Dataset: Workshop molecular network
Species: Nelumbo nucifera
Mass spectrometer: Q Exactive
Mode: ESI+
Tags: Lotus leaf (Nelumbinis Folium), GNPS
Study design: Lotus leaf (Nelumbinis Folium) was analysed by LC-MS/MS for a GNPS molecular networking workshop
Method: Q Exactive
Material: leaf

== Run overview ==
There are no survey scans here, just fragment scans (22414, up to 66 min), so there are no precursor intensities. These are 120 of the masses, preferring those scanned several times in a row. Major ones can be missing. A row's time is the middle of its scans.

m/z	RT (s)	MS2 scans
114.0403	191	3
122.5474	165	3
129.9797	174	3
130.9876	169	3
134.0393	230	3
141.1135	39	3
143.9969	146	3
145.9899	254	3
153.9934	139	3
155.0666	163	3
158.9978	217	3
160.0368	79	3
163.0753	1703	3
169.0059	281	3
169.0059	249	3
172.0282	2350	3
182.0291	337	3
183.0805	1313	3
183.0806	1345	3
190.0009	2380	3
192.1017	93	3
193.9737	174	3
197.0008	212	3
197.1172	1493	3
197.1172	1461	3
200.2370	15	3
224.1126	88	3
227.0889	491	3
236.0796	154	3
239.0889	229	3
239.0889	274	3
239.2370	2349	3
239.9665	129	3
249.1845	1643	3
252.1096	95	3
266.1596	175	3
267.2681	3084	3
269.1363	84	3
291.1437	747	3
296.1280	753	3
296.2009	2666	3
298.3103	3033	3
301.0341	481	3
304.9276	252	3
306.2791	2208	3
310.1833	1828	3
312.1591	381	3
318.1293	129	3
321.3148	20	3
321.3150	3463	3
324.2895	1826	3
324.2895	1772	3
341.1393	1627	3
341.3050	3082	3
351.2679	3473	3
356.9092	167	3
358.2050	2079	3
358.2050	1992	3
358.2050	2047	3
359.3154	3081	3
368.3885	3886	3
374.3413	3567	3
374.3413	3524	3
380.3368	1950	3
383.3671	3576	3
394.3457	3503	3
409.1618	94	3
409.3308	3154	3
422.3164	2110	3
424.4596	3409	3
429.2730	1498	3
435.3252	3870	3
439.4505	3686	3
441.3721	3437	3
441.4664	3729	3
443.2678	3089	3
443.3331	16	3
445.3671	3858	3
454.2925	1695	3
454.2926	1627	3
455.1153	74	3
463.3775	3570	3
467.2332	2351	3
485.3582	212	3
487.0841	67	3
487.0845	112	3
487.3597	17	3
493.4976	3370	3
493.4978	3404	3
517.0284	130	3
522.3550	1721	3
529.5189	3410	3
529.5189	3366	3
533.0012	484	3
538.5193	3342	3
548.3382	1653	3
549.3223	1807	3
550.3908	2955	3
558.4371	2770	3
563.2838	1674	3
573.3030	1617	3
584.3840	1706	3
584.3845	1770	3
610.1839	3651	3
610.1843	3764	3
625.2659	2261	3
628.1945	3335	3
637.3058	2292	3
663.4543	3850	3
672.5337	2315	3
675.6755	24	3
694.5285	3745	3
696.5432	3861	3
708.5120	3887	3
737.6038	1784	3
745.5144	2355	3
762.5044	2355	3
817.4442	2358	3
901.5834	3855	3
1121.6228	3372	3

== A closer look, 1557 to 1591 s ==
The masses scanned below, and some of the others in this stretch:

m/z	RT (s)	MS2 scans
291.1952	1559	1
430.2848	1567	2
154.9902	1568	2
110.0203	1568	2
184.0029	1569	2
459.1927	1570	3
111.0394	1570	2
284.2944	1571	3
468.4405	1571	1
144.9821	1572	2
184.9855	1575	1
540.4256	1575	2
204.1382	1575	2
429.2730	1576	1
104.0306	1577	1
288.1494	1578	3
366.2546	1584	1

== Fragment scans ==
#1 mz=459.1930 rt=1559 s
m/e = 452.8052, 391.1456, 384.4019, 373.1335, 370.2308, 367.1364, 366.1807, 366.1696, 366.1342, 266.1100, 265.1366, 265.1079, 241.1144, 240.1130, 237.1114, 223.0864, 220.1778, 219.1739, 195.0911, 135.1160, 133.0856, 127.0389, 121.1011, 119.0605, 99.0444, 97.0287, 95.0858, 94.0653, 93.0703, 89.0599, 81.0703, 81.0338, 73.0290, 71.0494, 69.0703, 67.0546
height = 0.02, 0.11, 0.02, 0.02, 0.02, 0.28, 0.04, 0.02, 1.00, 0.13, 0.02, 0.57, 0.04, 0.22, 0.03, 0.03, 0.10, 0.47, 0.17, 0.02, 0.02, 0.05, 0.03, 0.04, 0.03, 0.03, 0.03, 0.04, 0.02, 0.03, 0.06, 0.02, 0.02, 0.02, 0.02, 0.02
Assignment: Small ions: 127.0389 C6H7O3+, 81.0703 C6H9+.

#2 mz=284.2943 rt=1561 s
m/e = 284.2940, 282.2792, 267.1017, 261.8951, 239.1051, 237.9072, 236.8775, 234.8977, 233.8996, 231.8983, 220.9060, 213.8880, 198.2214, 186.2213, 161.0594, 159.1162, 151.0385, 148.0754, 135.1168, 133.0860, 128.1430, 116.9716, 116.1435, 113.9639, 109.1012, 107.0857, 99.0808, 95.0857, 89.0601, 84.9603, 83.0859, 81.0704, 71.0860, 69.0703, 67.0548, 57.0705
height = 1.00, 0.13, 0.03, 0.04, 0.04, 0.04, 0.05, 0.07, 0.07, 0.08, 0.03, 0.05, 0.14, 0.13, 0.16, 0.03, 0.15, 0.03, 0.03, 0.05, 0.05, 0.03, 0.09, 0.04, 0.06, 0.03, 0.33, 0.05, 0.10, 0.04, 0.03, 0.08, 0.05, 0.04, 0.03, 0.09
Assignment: Ion C18H38NO+, likely [M+H]+ of C18H37NO; structure open. Estimated probability 0.85.
Peak formulas, by exact mass: 57.0705 C4H9+; 67.0548 C5H7+; 69.0703 C5H9+; 71.0860 C5H11+; 81.0704 C6H9+; 83.0859 C6H11+; 95.0857 C7H11+; 99.0808 C6H11O+; 107.0857 C8H11+; 109.1012 C8H13+; 116.1435 C7H18N+; 128.1430 C8H18N+; 135.1168 C10H15+; 186.2213 C12H28N+ (loss of C6H10O); 198.2214 C13H28N+ (loss of C5H10O); 284.2940 precursor

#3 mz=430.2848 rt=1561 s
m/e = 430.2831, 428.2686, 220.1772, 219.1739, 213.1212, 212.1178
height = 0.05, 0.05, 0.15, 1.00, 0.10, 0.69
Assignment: Ion formula probably C28H36N3O+. Estimated probability 0.63.
Peak formulas, by exact mass: 212.1178 C13H14N3+; 219.1739 C15H23O+; 430.2831 precursor
Ranked candidates for C28H35N3O [M+H]+: CC(C)(C)c1cc(CNC(=Nc2ccccc2)Nc2ccccc2)cc(C(C)(C)C)c1O (in silico) 0.13; not listed 0.87

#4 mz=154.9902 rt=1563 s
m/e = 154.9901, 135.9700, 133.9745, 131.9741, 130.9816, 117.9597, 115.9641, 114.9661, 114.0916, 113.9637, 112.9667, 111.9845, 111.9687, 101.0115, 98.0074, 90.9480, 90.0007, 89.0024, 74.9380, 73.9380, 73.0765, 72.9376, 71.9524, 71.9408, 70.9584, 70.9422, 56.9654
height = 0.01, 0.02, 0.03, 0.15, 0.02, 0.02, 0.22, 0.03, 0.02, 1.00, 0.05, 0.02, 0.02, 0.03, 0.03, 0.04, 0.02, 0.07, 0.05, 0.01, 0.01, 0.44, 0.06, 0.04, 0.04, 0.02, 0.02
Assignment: Reads as inorganic or metal-containing ion. Estimated probability 0.80.

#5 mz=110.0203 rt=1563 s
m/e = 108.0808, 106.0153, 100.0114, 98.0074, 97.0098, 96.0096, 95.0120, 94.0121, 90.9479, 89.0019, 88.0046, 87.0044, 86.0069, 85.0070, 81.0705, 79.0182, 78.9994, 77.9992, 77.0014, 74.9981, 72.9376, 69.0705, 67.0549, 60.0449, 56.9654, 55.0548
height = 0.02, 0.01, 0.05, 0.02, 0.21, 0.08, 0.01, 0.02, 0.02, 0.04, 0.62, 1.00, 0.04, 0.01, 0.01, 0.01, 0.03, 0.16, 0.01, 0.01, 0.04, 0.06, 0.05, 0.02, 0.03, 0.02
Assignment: Reads as inorganic or metal-containing ion. Estimated probability 0.91.

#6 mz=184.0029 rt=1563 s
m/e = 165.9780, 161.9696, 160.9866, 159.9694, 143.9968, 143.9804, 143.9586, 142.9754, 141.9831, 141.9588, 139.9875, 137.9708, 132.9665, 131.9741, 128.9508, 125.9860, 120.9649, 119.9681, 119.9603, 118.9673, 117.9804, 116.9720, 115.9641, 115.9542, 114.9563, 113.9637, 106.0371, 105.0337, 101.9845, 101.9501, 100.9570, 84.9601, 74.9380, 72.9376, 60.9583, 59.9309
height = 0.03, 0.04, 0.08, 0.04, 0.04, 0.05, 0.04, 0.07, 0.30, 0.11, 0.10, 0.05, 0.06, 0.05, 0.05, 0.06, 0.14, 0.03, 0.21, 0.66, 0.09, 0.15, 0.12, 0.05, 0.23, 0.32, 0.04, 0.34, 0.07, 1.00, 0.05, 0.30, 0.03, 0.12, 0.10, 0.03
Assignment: Reads as inorganic or metal-containing ion. Estimated probability 0.80.

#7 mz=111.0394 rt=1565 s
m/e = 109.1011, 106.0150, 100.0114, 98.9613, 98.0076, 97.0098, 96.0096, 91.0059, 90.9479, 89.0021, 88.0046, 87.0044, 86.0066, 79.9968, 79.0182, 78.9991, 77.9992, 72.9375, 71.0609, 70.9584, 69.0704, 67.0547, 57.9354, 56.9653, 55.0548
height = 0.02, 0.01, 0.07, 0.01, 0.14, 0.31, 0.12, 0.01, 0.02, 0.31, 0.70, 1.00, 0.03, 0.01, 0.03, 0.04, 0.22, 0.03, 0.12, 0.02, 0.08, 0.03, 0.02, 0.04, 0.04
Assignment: Not annotated.

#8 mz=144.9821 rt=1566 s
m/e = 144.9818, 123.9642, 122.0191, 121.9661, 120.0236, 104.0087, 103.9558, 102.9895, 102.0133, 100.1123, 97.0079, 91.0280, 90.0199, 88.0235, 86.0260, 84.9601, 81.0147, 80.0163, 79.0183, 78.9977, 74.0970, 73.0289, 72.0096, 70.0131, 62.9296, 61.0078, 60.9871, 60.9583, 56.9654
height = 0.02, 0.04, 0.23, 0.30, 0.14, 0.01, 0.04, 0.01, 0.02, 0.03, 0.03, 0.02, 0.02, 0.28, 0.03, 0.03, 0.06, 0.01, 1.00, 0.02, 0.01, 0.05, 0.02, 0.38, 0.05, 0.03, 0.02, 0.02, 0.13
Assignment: No confident match or formula.

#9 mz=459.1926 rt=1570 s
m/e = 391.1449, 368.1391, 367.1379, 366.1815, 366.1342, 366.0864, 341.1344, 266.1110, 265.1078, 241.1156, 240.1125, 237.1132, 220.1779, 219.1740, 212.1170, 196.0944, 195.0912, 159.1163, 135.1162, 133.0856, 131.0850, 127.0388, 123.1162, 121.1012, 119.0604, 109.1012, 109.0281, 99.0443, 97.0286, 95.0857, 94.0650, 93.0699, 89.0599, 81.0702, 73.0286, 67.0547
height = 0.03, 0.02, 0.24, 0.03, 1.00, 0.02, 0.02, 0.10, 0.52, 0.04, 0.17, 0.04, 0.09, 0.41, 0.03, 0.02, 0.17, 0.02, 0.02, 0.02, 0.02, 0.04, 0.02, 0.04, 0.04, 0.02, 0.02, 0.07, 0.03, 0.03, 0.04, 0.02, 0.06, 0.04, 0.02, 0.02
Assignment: Small ions: 99.0443 C5H7O2+, 89.0599 C4H9O2+.

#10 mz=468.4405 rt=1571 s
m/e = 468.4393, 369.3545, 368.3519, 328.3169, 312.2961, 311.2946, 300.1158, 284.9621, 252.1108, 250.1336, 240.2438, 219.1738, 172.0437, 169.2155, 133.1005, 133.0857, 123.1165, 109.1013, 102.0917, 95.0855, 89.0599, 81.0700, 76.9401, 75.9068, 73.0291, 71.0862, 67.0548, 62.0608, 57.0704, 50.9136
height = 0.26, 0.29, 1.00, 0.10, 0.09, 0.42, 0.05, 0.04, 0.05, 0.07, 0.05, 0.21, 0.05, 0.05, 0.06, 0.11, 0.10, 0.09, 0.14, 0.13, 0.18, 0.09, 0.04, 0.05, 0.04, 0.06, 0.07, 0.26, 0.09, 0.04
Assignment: Ion formula probably C29H58NO3+. Estimated probability 0.84.
Peak formulas, by exact mass: 57.0704 C4H9+; 62.0608 C2H8NO+; 67.0548 C5H7+; 71.0862 C5H11+; 73.0291 C3H5O2+; 81.0700 C6H9+; 95.0855 C7H11+; 102.0917 C5H12NO+; 109.1013 C8H13+; 123.1165 C9H15+; 133.1005 C10H13+; 219.1738 C15H23O+; 311.2946 C20H39O2+; 368.3519 C23H46NO2+; 468.4393 precursor
Ranked candidates for C29H57NO3 [M+H]+: CCCCCCCCCCCCCCCCCC(=O)OCCN1C(C)(C)CC(O)CC1(C)C 0.15; not listed 0.85

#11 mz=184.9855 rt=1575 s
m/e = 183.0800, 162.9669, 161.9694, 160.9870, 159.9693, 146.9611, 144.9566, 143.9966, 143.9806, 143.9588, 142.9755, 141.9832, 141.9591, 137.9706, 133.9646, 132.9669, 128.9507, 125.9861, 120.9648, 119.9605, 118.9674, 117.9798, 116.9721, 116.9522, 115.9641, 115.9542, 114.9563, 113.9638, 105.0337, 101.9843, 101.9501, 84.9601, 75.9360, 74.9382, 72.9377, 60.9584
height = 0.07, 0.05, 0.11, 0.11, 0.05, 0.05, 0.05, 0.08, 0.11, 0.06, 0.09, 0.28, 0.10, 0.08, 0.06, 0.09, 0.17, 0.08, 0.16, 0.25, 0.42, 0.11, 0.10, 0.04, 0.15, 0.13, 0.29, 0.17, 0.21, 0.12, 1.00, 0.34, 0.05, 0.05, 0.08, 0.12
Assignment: Reads as inorganic or metal-containing ion. Estimated probability 0.80.

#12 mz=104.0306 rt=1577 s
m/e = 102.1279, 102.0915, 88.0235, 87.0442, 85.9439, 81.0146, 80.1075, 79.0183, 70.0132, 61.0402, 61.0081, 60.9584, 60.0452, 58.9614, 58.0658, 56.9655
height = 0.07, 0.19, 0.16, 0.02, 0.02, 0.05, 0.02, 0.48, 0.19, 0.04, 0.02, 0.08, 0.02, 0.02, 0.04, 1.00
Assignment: No annotation.

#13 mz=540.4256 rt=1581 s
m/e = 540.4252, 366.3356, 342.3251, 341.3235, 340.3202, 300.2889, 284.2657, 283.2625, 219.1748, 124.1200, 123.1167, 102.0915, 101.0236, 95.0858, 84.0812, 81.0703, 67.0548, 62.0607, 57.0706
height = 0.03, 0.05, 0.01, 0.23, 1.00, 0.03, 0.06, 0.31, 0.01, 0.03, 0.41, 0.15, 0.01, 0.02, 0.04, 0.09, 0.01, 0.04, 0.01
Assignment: Ion C31H58NO6+, likely [M+H]+ of C31H57NO6; structure open.

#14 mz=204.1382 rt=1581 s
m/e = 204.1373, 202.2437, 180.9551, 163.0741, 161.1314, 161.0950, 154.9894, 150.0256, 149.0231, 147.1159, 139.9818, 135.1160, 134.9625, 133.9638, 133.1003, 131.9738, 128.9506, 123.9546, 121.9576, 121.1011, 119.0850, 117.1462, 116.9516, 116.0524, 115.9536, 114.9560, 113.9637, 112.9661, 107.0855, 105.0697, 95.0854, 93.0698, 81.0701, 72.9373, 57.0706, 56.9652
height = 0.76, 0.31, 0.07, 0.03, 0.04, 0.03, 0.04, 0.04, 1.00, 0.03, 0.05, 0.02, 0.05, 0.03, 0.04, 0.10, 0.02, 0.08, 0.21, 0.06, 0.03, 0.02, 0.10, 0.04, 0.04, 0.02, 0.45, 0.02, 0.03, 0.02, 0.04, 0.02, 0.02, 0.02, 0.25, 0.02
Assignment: Ion formula probably C13H18NO+. Much of the strong signal is not assigned to this ion.

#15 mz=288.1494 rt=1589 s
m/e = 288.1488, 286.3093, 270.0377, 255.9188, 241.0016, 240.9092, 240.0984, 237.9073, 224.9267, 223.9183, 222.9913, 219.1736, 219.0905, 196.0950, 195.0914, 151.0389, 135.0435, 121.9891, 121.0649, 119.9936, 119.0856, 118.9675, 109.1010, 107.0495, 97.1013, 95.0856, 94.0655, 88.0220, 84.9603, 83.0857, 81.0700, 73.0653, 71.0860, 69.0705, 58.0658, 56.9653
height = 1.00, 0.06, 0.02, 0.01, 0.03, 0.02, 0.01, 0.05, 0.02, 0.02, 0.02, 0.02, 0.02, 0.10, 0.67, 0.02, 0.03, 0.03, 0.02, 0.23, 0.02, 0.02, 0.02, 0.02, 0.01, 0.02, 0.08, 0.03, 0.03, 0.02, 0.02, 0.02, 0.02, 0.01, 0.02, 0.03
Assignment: [M+H]+ of C19H17N3; a weak lead is Triphenylguanidine, c1ccc(N=C(Nc2ccccc2)Nc2ccccc2)cc1 or something close to it. Estimated probability 0.52.
Peak formulas, by exact mass: 94.0655 C6H8N+; 195.0914 C13H11N2+ (loss of C6H7N); 288.1488 precursor
Ranked candidates for C19H17N3 [M+H]+: Triphenylguanidine, c1ccc(N=C(Nc2ccccc2)Nc2ccccc2)cc1 0.12; C.I. Basic Red 9, N=C1C=CC(=C(c2ccc(N)cc2)c2ccc(N)cc2)C=C1 0.06; not listed 0.82

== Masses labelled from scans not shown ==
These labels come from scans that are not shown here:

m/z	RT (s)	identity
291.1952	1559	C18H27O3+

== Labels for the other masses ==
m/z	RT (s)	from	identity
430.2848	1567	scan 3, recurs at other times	tentatively C28H36N3O+ (perhaps background, or a peak's tail)
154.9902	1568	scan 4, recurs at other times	probably an inorganic or metal-containing ion (perhaps background, or a peak's tail)
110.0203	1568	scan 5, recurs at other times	probably an inorganic or metal-containing ion (perhaps background, or a peak's tail)
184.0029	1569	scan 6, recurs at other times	probably an inorganic or metal-containing ion (perhaps background, or a peak's tail)
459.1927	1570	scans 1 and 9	no label
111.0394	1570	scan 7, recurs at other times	no label (perhaps background, or a peak's tail)
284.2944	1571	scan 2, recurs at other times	probably C18H37NO [M+H]+ (perhaps background, or a peak's tail)
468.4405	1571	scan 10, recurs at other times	tentatively C29H58NO3+ (perhaps background, or a peak's tail)
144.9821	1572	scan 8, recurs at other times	no label (perhaps background, or a peak's tail)
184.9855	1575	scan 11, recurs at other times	probably an inorganic or metal-containing ion (perhaps background, or a peak's tail)
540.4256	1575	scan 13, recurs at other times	probably C31H57NO6 [M+H]+ (perhaps background, or a peak's tail)
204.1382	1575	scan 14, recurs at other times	tentatively C13H18NO+ (the spectrum may be mixed) (perhaps background, or a peak's tail)
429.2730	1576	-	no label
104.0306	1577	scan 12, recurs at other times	no label (perhaps background, or a peak's tail)
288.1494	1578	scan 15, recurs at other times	tentatively Triphenylguanidine or an isomer, C19H17N3 [M+H]+, usually a lab contaminant (perhaps background, or a peak's tail)
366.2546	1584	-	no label